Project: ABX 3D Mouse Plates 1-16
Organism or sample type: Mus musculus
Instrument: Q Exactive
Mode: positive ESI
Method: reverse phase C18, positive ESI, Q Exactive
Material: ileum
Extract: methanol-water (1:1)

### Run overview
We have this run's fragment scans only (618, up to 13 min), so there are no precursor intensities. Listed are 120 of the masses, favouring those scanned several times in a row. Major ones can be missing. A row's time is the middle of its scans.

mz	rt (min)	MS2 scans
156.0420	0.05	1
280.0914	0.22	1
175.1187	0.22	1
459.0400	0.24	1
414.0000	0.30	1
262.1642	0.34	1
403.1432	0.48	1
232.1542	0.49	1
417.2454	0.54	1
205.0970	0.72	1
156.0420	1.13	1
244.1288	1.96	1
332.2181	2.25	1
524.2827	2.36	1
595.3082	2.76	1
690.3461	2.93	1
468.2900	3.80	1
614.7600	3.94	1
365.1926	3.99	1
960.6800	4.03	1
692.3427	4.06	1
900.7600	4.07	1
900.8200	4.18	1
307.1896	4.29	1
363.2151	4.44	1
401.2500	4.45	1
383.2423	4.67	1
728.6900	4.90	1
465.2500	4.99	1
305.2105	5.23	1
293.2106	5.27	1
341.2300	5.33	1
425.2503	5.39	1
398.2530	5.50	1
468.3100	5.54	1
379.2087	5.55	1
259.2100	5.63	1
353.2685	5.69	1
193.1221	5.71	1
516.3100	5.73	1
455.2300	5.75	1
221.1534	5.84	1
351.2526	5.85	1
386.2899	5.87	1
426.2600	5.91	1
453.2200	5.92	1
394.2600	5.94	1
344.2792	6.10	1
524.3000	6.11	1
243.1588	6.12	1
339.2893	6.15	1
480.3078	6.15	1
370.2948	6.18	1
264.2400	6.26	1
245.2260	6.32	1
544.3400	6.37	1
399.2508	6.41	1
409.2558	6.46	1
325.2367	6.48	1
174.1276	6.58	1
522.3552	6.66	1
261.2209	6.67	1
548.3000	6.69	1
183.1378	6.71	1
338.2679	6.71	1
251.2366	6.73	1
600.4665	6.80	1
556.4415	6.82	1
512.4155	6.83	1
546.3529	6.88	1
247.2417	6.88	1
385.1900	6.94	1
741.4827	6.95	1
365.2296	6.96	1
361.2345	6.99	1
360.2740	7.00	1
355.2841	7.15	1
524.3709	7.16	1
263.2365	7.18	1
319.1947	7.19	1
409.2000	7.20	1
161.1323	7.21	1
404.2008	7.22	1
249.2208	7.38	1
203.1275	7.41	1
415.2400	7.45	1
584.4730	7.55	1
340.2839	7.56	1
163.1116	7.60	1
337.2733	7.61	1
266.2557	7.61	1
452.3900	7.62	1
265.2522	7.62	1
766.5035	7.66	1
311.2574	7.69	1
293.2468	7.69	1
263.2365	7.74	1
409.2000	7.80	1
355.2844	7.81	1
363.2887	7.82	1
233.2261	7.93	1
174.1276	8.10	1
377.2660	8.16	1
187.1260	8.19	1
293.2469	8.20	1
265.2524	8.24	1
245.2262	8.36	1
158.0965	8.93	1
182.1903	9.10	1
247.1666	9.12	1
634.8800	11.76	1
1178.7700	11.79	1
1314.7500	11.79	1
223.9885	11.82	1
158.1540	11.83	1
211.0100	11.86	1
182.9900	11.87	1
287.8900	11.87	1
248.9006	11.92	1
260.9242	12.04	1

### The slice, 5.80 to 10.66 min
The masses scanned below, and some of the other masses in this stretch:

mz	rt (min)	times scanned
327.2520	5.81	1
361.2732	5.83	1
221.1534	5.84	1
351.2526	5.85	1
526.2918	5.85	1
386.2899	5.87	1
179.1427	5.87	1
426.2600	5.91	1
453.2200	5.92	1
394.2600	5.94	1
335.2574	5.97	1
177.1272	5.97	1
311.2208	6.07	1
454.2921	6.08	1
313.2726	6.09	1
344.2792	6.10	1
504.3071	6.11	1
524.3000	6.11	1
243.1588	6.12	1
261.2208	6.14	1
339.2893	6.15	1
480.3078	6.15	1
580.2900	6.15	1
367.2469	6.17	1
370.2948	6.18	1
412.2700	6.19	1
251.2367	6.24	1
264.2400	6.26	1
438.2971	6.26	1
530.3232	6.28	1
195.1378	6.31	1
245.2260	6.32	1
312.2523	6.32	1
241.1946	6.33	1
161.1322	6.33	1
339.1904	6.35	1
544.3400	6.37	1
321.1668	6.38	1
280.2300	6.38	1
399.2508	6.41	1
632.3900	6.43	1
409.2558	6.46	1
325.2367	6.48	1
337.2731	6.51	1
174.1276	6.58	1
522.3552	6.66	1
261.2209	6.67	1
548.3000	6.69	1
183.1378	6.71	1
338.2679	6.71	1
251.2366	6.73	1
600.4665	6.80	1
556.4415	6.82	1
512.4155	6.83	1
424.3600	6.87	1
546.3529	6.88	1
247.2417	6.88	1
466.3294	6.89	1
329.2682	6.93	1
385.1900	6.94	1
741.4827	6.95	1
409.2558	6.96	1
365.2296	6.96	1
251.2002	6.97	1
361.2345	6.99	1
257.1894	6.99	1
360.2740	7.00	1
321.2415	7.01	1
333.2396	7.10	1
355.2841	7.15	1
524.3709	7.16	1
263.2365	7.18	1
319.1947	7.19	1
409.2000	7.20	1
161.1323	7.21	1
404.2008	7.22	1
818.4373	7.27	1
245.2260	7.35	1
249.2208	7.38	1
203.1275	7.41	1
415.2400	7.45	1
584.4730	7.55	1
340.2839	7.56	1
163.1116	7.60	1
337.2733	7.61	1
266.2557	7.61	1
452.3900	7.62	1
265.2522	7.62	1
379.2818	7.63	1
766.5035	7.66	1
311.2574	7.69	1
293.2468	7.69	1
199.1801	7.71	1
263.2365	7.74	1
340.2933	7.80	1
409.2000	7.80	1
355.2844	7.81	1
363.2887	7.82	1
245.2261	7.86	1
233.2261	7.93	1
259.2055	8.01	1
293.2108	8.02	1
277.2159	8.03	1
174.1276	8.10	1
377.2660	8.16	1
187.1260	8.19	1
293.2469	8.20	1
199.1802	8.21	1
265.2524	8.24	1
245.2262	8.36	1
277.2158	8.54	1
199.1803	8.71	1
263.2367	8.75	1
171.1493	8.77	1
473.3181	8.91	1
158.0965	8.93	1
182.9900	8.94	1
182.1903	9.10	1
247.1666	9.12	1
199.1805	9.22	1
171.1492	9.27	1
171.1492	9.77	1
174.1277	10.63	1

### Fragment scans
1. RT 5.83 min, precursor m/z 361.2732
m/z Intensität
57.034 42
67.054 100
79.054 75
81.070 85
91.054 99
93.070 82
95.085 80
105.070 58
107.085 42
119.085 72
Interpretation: The ion is C23H37O3+. Estimated probability 1.00.
Annotated peaks: 119.085 C9H11+; 107.085 C8H11+; 105.070 C8H9+; 95.085 C7H11+; 93.070 C7H9+; 91.054 C7H7+; 81.070 C6H9+; 79.054 C6H7+; 67.054 C5H7+; 57.034 C3H5O+

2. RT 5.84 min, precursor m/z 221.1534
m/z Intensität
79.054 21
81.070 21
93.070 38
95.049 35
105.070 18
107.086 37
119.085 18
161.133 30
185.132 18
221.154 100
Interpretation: The ion is C14H21O2+. Estimated probability 1.00.
Annotated peaks: 221.154 precursor; 185.132 C14H17+ (loss of 2 H2O); 161.133 C12H17+ (loss of C2H4O2); 119.085 C9H11+; 107.086 C8H11+; 105.070 C8H9+; 95.049 C6H7O+; 93.070 C7H9+; 81.070 C6H9+; 79.054 C6H7+

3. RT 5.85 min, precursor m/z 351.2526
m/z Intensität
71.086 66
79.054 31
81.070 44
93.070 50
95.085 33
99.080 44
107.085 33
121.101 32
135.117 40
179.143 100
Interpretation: The ion is C21H35O4+. Estimated probability 1.00.
Annotated peaks: 179.143 C12H19O+; 135.117 C10H15+; 121.101 C9H13+; 107.085 C8H11+; 99.080 C6H11O+; 95.085 C7H11+; 93.070 C7H9+; 81.070 C6H9+; 79.054 C6H7+; 71.086 C5H11+

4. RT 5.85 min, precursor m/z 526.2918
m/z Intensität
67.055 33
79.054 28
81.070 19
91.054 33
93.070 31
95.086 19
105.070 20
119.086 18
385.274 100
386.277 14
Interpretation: Lipid: LPE 22:6 (C27H44NO7P, [M+H]+). Double-bond position and branching are not determined.
Annotated peaks: 385.274 C25H37O3+; 119.086 C9H11+; 105.070 C8H9+; 95.086 C7H11+; 93.070 C7H9+; 91.054 C7H7+; 81.070 C6H9+; 79.054 C6H7+; 67.055 C5H7+

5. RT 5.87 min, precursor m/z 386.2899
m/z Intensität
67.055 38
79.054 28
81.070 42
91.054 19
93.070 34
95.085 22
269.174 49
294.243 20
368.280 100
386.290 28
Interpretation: Likely formula C21H39NO5 ([M+H]+, ion C21H40NO5+). Estimated probability 0.83.
Annotated peaks: 386.290 precursor; 368.280 C21H38NO4+ (loss of H2O); 294.243 C18H32NO2+ (loss of C3H8O3); 269.174 C15H25O4+; 95.085 C7H11+; 93.070 C7H9+; 91.054 C7H7+; 81.070 C6H9+; 79.054 C6H7+; 67.055 C5H7+

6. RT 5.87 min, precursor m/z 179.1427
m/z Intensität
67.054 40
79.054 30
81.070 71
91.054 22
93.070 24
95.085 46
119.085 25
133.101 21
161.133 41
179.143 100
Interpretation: The ion is C12H19O+. Estimated probability 1.00.
Annotated peaks: 179.143 precursor; 161.133 C12H17+ (loss of H2O); 133.101 C10H13+ (loss of C2H6O); 119.085 C9H11+ (loss of C3H8O); 95.085 C7H11+ (loss of C5H8O); 93.070 C7H9+ (loss of C5H10O); 91.054 C7H7+ (loss of C5H12O); 81.070 C6H9+ (loss of C6H10O); 79.054 C6H7+; 67.054 C5H7+

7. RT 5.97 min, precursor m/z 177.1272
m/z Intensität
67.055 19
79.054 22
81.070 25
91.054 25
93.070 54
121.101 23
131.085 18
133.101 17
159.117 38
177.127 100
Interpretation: The ion is C12H17O+. Estimated probability 1.00.
Annotated peaks: 177.127 precursor; 159.117 C12H15+ (loss of H2O); 133.101 C10H13+ (loss of C2H4O); 131.085 C10H11+ (loss of C2H6O); 121.101 C9H13+ (loss of C3H4O); 93.070 C7H9+ (loss of C5H8O); 91.054 C7H7+ (loss of C5H10O); 81.070 C6H9+ (loss of C6H8O); 79.054 C6H7+ (loss of C6H10O); 67.055 C5H7+

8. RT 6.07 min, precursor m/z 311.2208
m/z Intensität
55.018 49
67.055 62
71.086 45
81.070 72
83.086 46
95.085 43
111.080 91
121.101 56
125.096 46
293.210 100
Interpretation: The ion is C18H31O4+. Estimated probability 1.00.
Annotated peaks: 293.210 C18H29O3+ (loss of H2O); 125.096 C8H13O+; 121.101 C9H13+; 111.080 C7H11O+; 95.085 C7H11+; 83.086 C6H11+; 81.070 C6H9+; 71.086 C5H11+; 67.055 C5H7+; 55.018 C3H3O+

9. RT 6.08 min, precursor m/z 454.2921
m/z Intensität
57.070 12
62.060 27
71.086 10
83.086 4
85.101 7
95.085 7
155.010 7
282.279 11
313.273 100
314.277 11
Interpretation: [M+H]+ of LPE 16:0, C21H44NO7P (rule-based lipid annotation). The spectrum gives chain length, not branching or attachment site.
Annotated peaks: 313.273 C19H37O3+; 282.279 C18H36NO+; 155.010 C3H8O5P+; 95.085 C7H11+; 85.101 C6H13+; 83.086 C6H11+; 71.086 C5H11+; 62.060 C2H8NO+; 57.070 C4H9+

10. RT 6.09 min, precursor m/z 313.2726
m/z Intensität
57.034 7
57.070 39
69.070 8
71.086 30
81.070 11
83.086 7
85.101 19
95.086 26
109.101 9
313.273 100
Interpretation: The ion is C19H37O3+. Estimated probability 1.00. Likely class: Glycerolipids. May be an in-source fragment.
Annotated peaks: 313.273 precursor; 109.101 C8H13+; 95.086 C7H11+; 85.101 C6H13+; 83.086 C6H11+; 81.070 C6H9+; 71.086 C5H11+; 69.070 C5H9+; 57.070 C4H9+; 57.034 C3H5O+

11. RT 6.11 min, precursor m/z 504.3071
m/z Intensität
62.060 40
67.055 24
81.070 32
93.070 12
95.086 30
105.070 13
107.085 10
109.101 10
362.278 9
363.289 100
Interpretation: Fragments are those of a lysophosphatidylethanolamine. Mass fits LPE 20:3, C25H46NO7P, as [M+H]+.
Annotated peaks: 363.289 C23H39O3+; 109.101 C8H13+; 107.085 C8H11+; 105.070 C8H9+; 95.086 C7H11+; 93.070 C7H9+; 81.070 C6H9+; 67.055 C5H7+; 62.060 C2H8NO+

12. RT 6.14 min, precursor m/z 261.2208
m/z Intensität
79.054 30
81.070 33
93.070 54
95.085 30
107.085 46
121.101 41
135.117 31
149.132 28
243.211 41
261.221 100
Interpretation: The ion is C18H29O+. Estimated probability 1.00.
Annotated peaks: 261.221 precursor; 243.211 C18H27+ (loss of H2O); 149.132 C11H17+; 135.117 C10H15+; 121.101 C9H13+; 107.085 C8H11+; 95.085 C7H11+; 93.070 C7H9+; 81.070 C6H9+; 79.054 C6H7+

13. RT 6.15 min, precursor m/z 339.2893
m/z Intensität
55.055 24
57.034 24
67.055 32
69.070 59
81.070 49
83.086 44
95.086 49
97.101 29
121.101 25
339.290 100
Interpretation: The ion is C21H39O3+. Estimated probability 1.00. Likely class: Glycerolipids.
Annotated peaks: 339.290 precursor; 121.101 C9H13+; 97.101 C7H13+; 95.086 C7H11+; 83.086 C6H11+; 81.070 C6H9+; 69.070 C5H9+; 67.055 C5H7+; 57.034 C3H5O+; 55.055 C4H7+

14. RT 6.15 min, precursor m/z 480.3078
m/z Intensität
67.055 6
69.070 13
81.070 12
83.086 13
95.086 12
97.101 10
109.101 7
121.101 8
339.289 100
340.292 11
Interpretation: lysophosphatidylethanolamine; LPE 18:1; C23H46NO7P; [M+H]+. The chain is known only by its carbons and double bonds.
Annotated peaks: 339.289 C21H39O3+; 121.101 C9H13+; 109.101 C8H13+; 97.101 C7H13+; 95.086 C7H11+; 83.086 C6H11+; 81.070 C6H9+; 69.070 C5H9+; 67.055 C5H7+

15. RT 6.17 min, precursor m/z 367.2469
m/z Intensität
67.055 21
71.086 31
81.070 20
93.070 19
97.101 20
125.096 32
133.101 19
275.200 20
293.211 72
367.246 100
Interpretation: The ion is C21H35O5+. Estimated probability 0.96.
Annotated peaks: 367.246 precursor; 293.211 C18H29O3+ (loss of C3H6O2); 275.200 C18H27O2+ (loss of C3H8O3); 133.101 C10H13+; 125.096 C8H13O+; 97.101 C7H13+; 93.070 C7H9+; 81.070 C6H9+; 71.086 C5H11+; 67.055 C5H7+

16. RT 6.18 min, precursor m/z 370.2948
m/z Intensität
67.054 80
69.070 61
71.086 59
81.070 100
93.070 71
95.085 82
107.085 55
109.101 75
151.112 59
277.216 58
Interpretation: Likely formula C21H36O4 ([M+NH4]+, ion C21H40NO4+). Estimated probability 0.93.
Annotated peaks: 277.216 C18H29O2+; 151.112 C10H15O+; 109.101 C8H13+; 107.085 C8H11+; 95.085 C7H11+; 93.070 C7H9+; 81.070 C6H9+; 71.086 C5H11+; 69.070 C5H9+; 67.054 C5H7+

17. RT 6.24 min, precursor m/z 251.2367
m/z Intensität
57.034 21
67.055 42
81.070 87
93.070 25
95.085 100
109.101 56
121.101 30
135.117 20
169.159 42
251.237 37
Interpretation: The ion is C17H31O+. Estimated probability 1.00. Likely class: Organooxygen compounds.
Annotated peaks: 251.237 precursor; 169.159 C11H21O+ (loss of C6H10); 135.117 C10H15+; 121.101 C9H13+; 109.101 C8H13+; 95.085 C7H11+; 93.070 C7H9+; 81.070 C6H9+; 67.055 C5H7+; 57.034 C3H5O+

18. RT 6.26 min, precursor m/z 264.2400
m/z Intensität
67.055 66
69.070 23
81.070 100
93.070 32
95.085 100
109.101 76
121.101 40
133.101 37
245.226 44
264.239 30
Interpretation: The ion is C18H31O+. Estimated probability 0.95. Likely class: Fatty Acyls. What was isolated is the M+1 isotope of that ion.

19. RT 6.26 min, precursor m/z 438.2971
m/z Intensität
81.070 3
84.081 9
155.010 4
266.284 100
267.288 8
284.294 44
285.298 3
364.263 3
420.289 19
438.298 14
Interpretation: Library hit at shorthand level: LPE O-16:1 | C21H44NO6P | [M+H]+. Double-bond position and branching are not determined. Belongs to ether lysophosphatidylethanolamine.
Annotated peaks: 438.298 precursor; 420.289 C21H43NO5P+ (loss of H2O); 284.294 C18H38NO+; 266.284 C18H36N+; 155.010 C3H8O5P+; 84.081 C5H10N+; 81.070 C6H9+

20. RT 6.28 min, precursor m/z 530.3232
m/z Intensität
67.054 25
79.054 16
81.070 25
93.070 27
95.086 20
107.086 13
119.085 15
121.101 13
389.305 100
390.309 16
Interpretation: [M+H]+ of LPE 22:4, C27H48NO7P (rule-based lipid annotation). The chain is known only by its carbons and double bonds.
Annotated peaks: 389.305 C25H41O3+; 121.101 C9H13+; 119.085 C9H11+; 107.086 C8H11+; 95.086 C7H11+; 93.070 C7H9+; 81.070 C6H9+; 79.054 C6H7+; 67.054 C5H7+

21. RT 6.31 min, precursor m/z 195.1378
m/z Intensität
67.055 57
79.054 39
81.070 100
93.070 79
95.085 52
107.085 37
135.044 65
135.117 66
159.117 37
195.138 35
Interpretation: The ion is C12H19O2+. Estimated probability 1.00.
Annotated peaks: 195.138 precursor; 159.117 C12H15+ (loss of 2 H2O); 135.117 C10H15+ (loss of C2H4O2); 107.085 C8H11+ (loss of C4H8O2); 95.085 C7H11+; 93.070 C7H9+; 81.070 C6H9+; 79.054 C6H7+; 67.055 C5H7+

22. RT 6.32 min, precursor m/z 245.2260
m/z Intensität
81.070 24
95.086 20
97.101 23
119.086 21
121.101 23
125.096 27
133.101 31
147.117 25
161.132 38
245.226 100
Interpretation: The ion is C18H29+. Estimated probability 1.00.
Ranked candidates for C18H30O [M+H-H2O]+: 44% octadeca-7,9,12,15-tetraen-6-ol, CCC=CCC=CCC=CC=CC(O)CCCCC; 6% octadeca-3,6,10,12-tetraen-9-ol, CCC=CCC=CCC(O)C=CC=CCCCCC; 4% octadeca-4,6,9,12-tetraen-3-ol, CCCCCC=CCC=CCC=CC=CC(O)CC; 46% not listed
Annotated peaks: 245.226 precursor; 161.132 C12H17+ (loss of C6H12); 147.117 C11H15+ (loss of C7H14); 133.101 C10H13+; 121.101 C9H13+; 119.086 C9H11+; 97.101 C7H13+; 95.086 C7H11+; 81.070 C6H9+

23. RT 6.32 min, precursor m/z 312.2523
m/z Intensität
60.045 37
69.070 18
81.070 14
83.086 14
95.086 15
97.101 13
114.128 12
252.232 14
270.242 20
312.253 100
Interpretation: The ion is C18H34NO3+. Estimated probability 0.99.
Annotated peaks: 312.253 precursor; 270.242 C16H32NO2+ (loss of C2H2O); 252.232 C16H30NO+ (loss of C2H4O2); 114.128 C7H16N+; 97.101 C7H13+; 95.086 C7H11+; 83.086 C6H11+; 81.070 C6H9+; 69.070 C5H9+; 60.045 C2H6NO+

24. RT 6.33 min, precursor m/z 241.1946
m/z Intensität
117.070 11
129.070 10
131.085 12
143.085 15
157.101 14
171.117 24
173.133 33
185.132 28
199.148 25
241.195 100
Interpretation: The ion is C18H25+. Estimated probability 0.99.
Annotated peaks: 241.195 precursor; 199.148 C15H19+ (loss of C3H6); 185.132 C14H17+ (loss of C4H8); 173.133 C13H17+ (loss of C5H8); 171.117 C13H15+ (loss of C5H10); 157.101 C12H13+ (loss of C6H12); 143.085 C11H11+ (loss of C7H14); 131.085 C10H11+; 129.070 C10H9+; 117.070 C9H9+

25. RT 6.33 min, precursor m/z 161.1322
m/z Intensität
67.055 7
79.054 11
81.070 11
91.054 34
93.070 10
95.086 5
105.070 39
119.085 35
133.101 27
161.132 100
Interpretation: The ion is C12H17+. Estimated probability 0.99.
Annotated peaks: 161.132 precursor; 133.101 C10H13+ (loss of C2H4); 119.085 C9H11+ (loss of C3H6); 105.070 C8H9+ (loss of C4H8); 95.086 C7H11+ (loss of C5H6); 93.070 C7H9+ (loss of C5H8); 91.054 C7H7+ (loss of C5H10); 81.070 C6H9+ (loss of C6H8); 79.054 C6H7+ (loss of C6H10); 67.055 C5H7+ (loss of C7H10)

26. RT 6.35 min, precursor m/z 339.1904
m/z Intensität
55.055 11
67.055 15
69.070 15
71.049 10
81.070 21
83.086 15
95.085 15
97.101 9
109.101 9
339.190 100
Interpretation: By mass alone: 109.101 C8H13+, 97.101 C7H13+, 95.085 C7H11+, 83.086 C6H11+, 81.070 C6H9+, 71.049 C4H7O+, 69.070 C5H9+, 67.055 C5H7+, 55.055 C4H7+. Formula candidates: C17H27N2O5+ 0.43.

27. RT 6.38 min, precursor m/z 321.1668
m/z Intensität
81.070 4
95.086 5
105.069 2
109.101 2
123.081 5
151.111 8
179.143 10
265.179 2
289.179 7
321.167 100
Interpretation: Ion formula probably C13H25N2O7+. The call may need more than this one scan. Estimated probability 0.71.
Annotated peaks: 321.167 precursor; 179.143 C12H19O+; 151.111 C10H15O+; 123.081 C8H11O+; 109.101 C8H13+; 105.069 C8H9+; 95.086 C7H11+; 81.070 C6H9+

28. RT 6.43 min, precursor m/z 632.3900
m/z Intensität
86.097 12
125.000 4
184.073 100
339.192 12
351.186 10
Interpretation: Tentatively the lipid PC 24:3;O (C32H58NO9P, [M+H]+). Estimated probability 0.81.
Annotated peaks: 184.073 C5H15NO4P+; 125.000 C2H6O4P+; 86.097 C5H12N+

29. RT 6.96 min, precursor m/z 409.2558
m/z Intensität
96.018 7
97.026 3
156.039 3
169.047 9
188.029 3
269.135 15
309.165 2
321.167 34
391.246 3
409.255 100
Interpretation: Likely formula C21H38O6 ([M+Na]+, ion C21H38NaO6+). Estimated probability 0.77.
Annotated peaks: 409.255 precursor; 391.246 C21H36NaO5+ (loss of H2O); 321.167 C16H26NaO5+ (loss of C5H12O); 269.135 C12H22NaO5+; 169.047 C6H10NaO4+; 97.026 C3H6NaO2+

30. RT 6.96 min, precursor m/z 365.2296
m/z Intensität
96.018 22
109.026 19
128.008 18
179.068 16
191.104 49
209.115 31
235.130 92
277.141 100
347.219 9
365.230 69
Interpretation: Tentatively the lipid FA 18:2;O3 methyl ester (C19H34O5, [M+Na]+). Estimated probability 0.64.
Annotated peaks: 365.230 precursor; 347.219 C19H32NaO4+ (loss of H2O); 277.141 C14H22NaO4+ (loss of C5H12O); 235.130 C12H20NaO3+; 209.115 C10H18NaO3+; 191.104 C10H16NaO2+; 179.068 C8H12NaO3+; 109.026 C4H6NaO2+

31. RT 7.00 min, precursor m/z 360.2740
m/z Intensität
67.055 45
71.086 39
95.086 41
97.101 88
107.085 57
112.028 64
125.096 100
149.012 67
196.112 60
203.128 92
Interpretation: Elutes with scan 30, and together they fit one molecule, C19H34O5, as [M+Na]+ there and [M+NH4]+ here. That would make the ion C19H38NO5+.
Ranked candidates for C19H34O5 [M+NH4]+: 8% 10-nonanoyloxy-10-oxodecanoic acid, CCCCCCCCC(=O)OC(=O)CCCCCCCCC(=O)O; 4% 9-decanoyloxy-9-oxononanoic acid, CCCCCCCCCC(=O)OC(=O)CCCCCCCC(=O)O; 88% not listed
Annotated peaks: 203.128 C10H19O4+; 125.096 C8H13O+; 107.085 C8H11+; 97.101 C7H13+; 95.086 C7H11+; 71.086 C5H11+; 67.055 C5H7+

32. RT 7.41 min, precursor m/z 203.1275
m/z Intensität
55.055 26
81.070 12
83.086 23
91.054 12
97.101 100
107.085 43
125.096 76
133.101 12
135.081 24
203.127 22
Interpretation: [M+H]+ of C10H18O4; a weak lead is COC(=O)CCCCCCCC(=O)O or something close to it. Estimated probability 0.51.
Ranked candidates for C10H18O4 [M+H]+: 37% COC(=O)CCCCCCCC(=O)O; 9% Sebacic acid, O=C(O)CCCCCCCCC(=O)O; 54% not listed
Annotated peaks: 203.127 precursor; 135.081 C9H11O+; 125.096 C8H13O+ (loss of C2H6O3); 107.085 C8H11+; 97.101 C7H13+; 91.054 C7H7+; 83.086 C6H11+; 81.070 C6H9+; 55.055 C4H7+

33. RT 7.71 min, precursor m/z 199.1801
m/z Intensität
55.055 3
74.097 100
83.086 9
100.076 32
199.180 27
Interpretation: Likely formula C11H22N2O ([M+H]+, ion C11H23N2O+). Estimated probability 0.96. Likely class: Organic carbonic acids and derivatives.
Ranked candidates for C11H22N2O [M+H]+: 20% 3-cyclohexyl-1,1-diethylurea, CCN(CC)C(=O)NC1CCCCC1; 80% not listed
Annotated peaks: 199.180 precursor; 100.076 C5H10NO+ (loss of C6H13N); 83.086 C6H11+; 74.097 C4H12N+

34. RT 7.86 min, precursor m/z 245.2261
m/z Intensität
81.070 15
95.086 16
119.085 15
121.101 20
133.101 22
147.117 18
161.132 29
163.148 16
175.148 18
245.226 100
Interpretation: The ion is C18H29+. Estimated probability 1.00.
Annotated peaks: 245.226 precursor; 175.148 C13H19+ (loss of C5H10); 163.148 C12H19+ (loss of C6H10); 161.132 C12H17+ (loss of C6H12); 147.117 C11H15+ (loss of C7H14); 133.101 C10H13+; 121.101 C9H13+; 119.085 C9H11+; 95.086 C7H11+; 81.070 C6H9+

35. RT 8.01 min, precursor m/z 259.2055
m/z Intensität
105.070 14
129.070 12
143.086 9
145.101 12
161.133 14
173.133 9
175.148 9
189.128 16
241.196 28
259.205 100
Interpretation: The ion is C18H27O+. Another ion of the same compound would help confirm this. Estimated probability 0.97.
Annotated peaks: 259.205 precursor; 241.196 C18H25+ (loss of H2O); 189.128 C13H17O+ (loss of C5H10); 175.148 C13H19+ (loss of C5H8O); 173.133 C13H17+ (loss of C5H10O); 161.133 C12H17+ (loss of C6H10O); 145.101 C11H13+; 143.086 C11H11+; 129.070 C10H9+; 105.070 C8H9+

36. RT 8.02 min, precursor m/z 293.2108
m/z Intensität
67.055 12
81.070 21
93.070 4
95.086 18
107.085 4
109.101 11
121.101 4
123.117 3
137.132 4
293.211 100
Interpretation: The ion is C18H29O3+. Estimated probability 0.97.
Annotated peaks: 293.211 precursor; 137.132 C10H17+; 123.117 C9H15+; 121.101 C9H13+; 109.101 C8H13+; 107.085 C8H11+; 95.086 C7H11+; 93.070 C7H9+; 81.070 C6H9+; 67.055 C5H7+

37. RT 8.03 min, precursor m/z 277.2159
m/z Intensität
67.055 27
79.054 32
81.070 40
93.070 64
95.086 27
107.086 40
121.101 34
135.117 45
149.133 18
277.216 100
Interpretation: The ion is C18H29O2+. Estimated probability 1.00.
Annotated peaks: 277.216 precursor; 149.133 C11H17+; 135.117 C10H15+; 121.101 C9H13+; 107.086 C8H11+; 95.086 C7H11+; 93.070 C7H9+; 81.070 C6H9+; 79.054 C6H7+; 67.055 C5H7+

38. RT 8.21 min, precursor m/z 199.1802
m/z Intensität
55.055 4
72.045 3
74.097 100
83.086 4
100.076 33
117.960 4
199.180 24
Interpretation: Likely formula C11H22N2O ([M+H]+, ion C11H23N2O+). Estimated probability 0.96. Likely class: Organic carbonic acids and derivatives.
Ranked candidates for C11H22N2O [M+H]+: 20% 3-cyclohexyl-1,1-diethylurea, CCN(CC)C(=O)NC1CCCCC1; 80% not listed
Annotated peaks: 199.180 precursor; 100.076 C5H10NO+ (loss of C6H13N); 74.097 C4H12N+

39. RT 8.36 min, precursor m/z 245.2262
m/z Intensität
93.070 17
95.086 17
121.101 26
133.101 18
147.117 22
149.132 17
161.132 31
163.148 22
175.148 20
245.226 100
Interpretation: The ion is C18H29+. Estimated probability 1.00.
Annotated peaks: 245.226 precursor; 175.148 C13H19+ (loss of C5H10); 163.148 C12H19+ (loss of C6H10); 161.132 C12H17+ (loss of C6H12); 149.132 C11H17+ (loss of C7H12); 147.117 C11H15+ (loss of C7H14); 133.101 C10H13+; 121.101 C9H13+; 95.086 C7H11+; 93.070 C7H9+

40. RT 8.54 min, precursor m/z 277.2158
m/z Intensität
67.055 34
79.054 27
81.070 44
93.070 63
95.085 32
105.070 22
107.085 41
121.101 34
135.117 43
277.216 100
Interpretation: The ion is C18H29O2+. Estimated probability 1.00.
Annotated peaks: 277.216 precursor; 135.117 C10H15+; 121.101 C9H13+; 107.085 C8H11+; 105.070 C8H9+; 95.085 C7H11+; 93.070 C7H9+; 81.070 C6H9+; 79.054 C6H7+; 67.055 C5H7+

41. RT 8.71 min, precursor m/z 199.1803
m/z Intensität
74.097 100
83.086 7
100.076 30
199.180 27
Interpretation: Likely formula C11H22N2O ([M+H]+, ion C11H23N2O+). Estimated probability 0.96. Likely class: Organic carbonic acids and derivatives.
Ranked candidates for C11H22N2O [M+H]+: 20% 3-cyclohexyl-1,1-diethylurea, CCN(CC)C(=O)NC1CCCCC1; 80% not listed
Annotated peaks: 199.180 precursor; 100.076 C5H10NO+ (loss of C6H13N); 83.086 C6H11+; 74.097 C4H12N+

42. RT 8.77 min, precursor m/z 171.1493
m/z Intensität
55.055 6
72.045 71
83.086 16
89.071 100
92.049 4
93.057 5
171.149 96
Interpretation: Likely formula C9H18N2O ([M+H]+, ion C9H19N2O+). Estimated probability 0.90.
Ranked candidates for C9H18N2O [M+H]+: 28% 3-Cyclohexyl-1,1-dimethylurea, CN(C)C(=O)NC1CCCCC1; 72% not listed
Annotated peaks: 171.149 precursor; 92.049 C6H6N+; 89.071 C3H9N2O+ (loss of C6H10); 83.086 C6H11+ (loss of C3H8N2O); 72.045 C3H6NO+ (loss of C6H13N); 55.055 C4H7+

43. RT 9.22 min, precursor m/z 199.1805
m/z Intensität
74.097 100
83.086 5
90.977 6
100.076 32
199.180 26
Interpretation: Likely formula C11H22N2O ([M+H]+, ion C11H23N2O+). Estimated probability 0.96. Likely class: Organic carbonic acids and derivatives.
Ranked candidates for C11H22N2O [M+H]+: 20% 3-cyclohexyl-1,1-diethylurea, CCN(CC)C(=O)NC1CCCCC1; 80% not listed
Annotated peaks: 199.180 precursor; 100.076 C5H10NO+ (loss of C6H13N); 83.086 C6H11+; 74.097 C4H12N+

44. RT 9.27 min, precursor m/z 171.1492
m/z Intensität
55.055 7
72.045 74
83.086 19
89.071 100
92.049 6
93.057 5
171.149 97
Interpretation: Likely formula C9H18N2O ([M+H]+, ion C9H19N2O+). Estimated probability 0.90.
Ranked candidates for C9H18N2O [M+H]+: 28% 3-Cyclohexyl-1,1-dimethylurea, CN(C)C(=O)NC1CCCCC1; 72% not listed
Annotated peaks: 171.149 precursor; 92.049 C6H6N+; 89.071 C3H9N2O+ (loss of C6H10); 83.086 C6H11+ (loss of C3H8N2O); 72.045 C3H6NO+ (loss of C6H13N); 55.055 C4H7+

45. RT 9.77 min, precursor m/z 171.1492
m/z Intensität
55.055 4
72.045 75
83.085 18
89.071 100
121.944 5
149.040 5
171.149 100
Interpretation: Likely formula C9H18N2O ([M+H]+, ion C9H19N2O+). Estimated probability 0.90.
Ranked candidates for C9H18N2O [M+H]+: 28% 3-Cyclohexyl-1,1-dimethylurea, CN(C)C(=O)NC1CCCCC1; 72% not listed
Annotated peaks: 171.149 precursor; 89.071 C3H9N2O+ (loss of C6H10); 83.085 C6H11+ (loss of C3H8N2O); 72.045 C3H6NO+ (loss of C6H13N); 55.055 C4H7+

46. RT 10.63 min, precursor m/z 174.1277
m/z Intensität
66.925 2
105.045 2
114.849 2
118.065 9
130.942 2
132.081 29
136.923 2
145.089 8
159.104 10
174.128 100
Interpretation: Tentatively 2,2,4-Trimethyl-1,2-dihydroquinoline, CC1=CC(C)(C)Nc2ccccc21 (C12H15N, [M+H]+). Estimated probability 0.55.
Ranked candidates for C12H15N [M+H]+: 55% 2,2,4-Trimethyl-1,2-dihydroquinoline, CC1=CC(C)(C)Nc2ccccc21; 45% not listed
Annotated peaks: 174.128 precursor; 159.104 C11H13N+•; 145.089 C10H11N+•; 132.081 C9H10N+ (loss of C3H6); 118.065 C8H8N+ (loss of C4H8)

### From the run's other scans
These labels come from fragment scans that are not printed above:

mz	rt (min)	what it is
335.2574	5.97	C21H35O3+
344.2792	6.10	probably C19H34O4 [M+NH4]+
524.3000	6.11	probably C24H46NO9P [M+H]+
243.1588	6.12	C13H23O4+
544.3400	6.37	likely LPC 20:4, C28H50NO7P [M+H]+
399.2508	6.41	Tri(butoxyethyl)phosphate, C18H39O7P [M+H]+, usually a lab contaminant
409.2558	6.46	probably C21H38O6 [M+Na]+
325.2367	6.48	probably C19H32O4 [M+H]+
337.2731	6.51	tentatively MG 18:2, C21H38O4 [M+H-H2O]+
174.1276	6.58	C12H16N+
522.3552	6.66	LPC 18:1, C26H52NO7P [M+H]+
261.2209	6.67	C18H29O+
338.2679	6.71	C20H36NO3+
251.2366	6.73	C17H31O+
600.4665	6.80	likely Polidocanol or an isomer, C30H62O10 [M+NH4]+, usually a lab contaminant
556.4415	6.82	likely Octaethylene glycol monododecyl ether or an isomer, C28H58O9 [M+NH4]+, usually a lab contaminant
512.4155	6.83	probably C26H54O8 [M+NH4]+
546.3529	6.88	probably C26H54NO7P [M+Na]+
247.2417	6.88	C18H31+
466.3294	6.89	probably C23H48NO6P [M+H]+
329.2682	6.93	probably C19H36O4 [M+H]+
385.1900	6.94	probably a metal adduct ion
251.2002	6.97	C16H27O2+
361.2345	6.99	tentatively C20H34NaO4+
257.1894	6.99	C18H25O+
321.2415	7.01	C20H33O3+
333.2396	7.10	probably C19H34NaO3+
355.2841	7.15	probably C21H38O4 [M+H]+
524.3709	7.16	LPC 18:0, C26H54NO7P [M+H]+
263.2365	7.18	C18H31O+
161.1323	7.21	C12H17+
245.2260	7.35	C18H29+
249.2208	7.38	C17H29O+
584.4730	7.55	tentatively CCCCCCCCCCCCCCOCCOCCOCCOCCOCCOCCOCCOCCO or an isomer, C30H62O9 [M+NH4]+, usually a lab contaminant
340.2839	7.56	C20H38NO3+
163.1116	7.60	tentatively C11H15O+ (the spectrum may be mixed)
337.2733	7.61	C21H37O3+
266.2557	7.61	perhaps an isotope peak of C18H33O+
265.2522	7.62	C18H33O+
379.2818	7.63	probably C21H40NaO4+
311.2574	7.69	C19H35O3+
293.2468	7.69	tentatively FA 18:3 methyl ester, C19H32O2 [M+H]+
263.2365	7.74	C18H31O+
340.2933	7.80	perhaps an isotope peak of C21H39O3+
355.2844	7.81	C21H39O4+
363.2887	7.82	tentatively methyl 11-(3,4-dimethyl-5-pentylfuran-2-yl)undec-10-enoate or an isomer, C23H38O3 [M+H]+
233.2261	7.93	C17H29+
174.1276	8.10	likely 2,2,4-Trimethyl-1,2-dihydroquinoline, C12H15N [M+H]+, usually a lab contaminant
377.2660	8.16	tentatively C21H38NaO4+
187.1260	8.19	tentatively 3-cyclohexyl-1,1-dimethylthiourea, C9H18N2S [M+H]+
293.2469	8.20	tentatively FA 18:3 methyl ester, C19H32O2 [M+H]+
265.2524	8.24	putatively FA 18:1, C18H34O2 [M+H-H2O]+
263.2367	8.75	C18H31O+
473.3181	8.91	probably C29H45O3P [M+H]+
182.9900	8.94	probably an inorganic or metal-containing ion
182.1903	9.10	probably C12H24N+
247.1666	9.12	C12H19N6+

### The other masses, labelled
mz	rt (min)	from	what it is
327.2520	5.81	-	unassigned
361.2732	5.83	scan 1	C23H37O3+
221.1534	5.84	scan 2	C14H21O2+
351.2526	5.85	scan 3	C21H35O4+
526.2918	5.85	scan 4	LPE 22:6, C27H44NO7P [M+H]+
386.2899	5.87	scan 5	probably C21H39NO5 [M+H]+
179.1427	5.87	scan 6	C12H19O+
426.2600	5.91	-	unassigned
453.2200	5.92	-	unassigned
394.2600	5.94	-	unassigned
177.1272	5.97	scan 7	C12H17O+
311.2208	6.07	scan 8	C18H31O4+
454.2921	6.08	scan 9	LPE 16:0, C21H44NO7P [M+H]+
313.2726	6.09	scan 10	C19H37O3+
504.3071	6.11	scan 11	LPE 20:3, C25H46NO7P [M+H]+
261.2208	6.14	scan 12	C18H29O+
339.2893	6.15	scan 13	C21H39O3+
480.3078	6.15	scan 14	LPE 18:1, C23H46NO7P [M+H]+
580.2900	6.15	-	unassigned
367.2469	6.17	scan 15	C21H35O5+
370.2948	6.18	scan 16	probably C21H36O4 [M+NH4]+
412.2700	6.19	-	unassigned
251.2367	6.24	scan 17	C17H31O+
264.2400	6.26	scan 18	perhaps an isotope peak of C18H31O+
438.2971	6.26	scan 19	putatively LPE O-16:1, C21H44NO6P [M+H]+
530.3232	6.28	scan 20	LPE 22:4, C27H48NO7P [M+H]+
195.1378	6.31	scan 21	C12H19O2+
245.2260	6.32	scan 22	C18H29+
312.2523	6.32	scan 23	C18H34NO3+
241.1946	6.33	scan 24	C18H25+
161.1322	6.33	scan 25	C12H17+
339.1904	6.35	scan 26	unassigned
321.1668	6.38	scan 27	tentatively C13H25N2O7+
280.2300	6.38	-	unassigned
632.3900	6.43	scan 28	tentatively PC 24:3;O, C32H58NO9P [M+H]+
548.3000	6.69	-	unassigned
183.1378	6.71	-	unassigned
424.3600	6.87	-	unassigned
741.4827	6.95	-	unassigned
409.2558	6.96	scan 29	probably C21H38O6 [M+Na]+
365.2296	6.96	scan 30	tentatively FA 18:2;O3 methyl ester, C19H34O5 [M+Na]+
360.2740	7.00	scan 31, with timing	probably [M+NH4]+ of the molecule that gives 365.2296 (tentatively FA 18:2;O3 methyl ester)
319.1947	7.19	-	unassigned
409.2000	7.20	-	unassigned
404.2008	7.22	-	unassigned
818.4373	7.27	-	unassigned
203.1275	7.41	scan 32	tentatively COC(=O)CCCCCCCC(=O)O or an isomer, C10H18O4 [M+H]+
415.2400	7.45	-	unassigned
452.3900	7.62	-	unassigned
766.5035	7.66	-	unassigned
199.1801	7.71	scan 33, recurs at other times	probably C11H22N2O [M+H]+ (perhaps background, or a peak's tail)
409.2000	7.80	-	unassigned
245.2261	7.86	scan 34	C18H29+
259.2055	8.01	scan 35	probably C18H27O+
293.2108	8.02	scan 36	C18H29O3+
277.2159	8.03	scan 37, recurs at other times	C18H29O2+ (perhaps background, or a peak's tail)
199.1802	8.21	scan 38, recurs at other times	probably C11H22N2O [M+H]+ (perhaps background, or a peak's tail)
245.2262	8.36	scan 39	C18H29+
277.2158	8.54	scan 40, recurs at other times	C18H29O2+ (perhaps background, or a peak's tail)
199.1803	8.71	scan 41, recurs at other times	probably C11H22N2O [M+H]+ (perhaps background, or a peak's tail)
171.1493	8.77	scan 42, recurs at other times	probably C9H18N2O [M+H]+ (perhaps background, or a peak's tail)
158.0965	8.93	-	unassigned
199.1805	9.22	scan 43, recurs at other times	probably C11H22N2O [M+H]+ (perhaps background, or a peak's tail)
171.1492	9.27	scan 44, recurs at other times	probably C9H18N2O [M+H]+ (perhaps background, or a peak's tail)
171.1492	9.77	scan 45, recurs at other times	probably C9H18N2O [M+H]+ (perhaps background, or a peak's tail)
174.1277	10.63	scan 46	tentatively 2,2,4-Trimethyl-1,2-dihydroquinoline, C12H15N [M+H]+, usually a lab contaminant

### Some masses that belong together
- At 6.96 min, 2 masses probably come from one molecule, tentatively FA 18:2;O3 methyl ester (C19H34O5): 365.2296 [M+Na]+ and 360.2740 [M+NH4]+.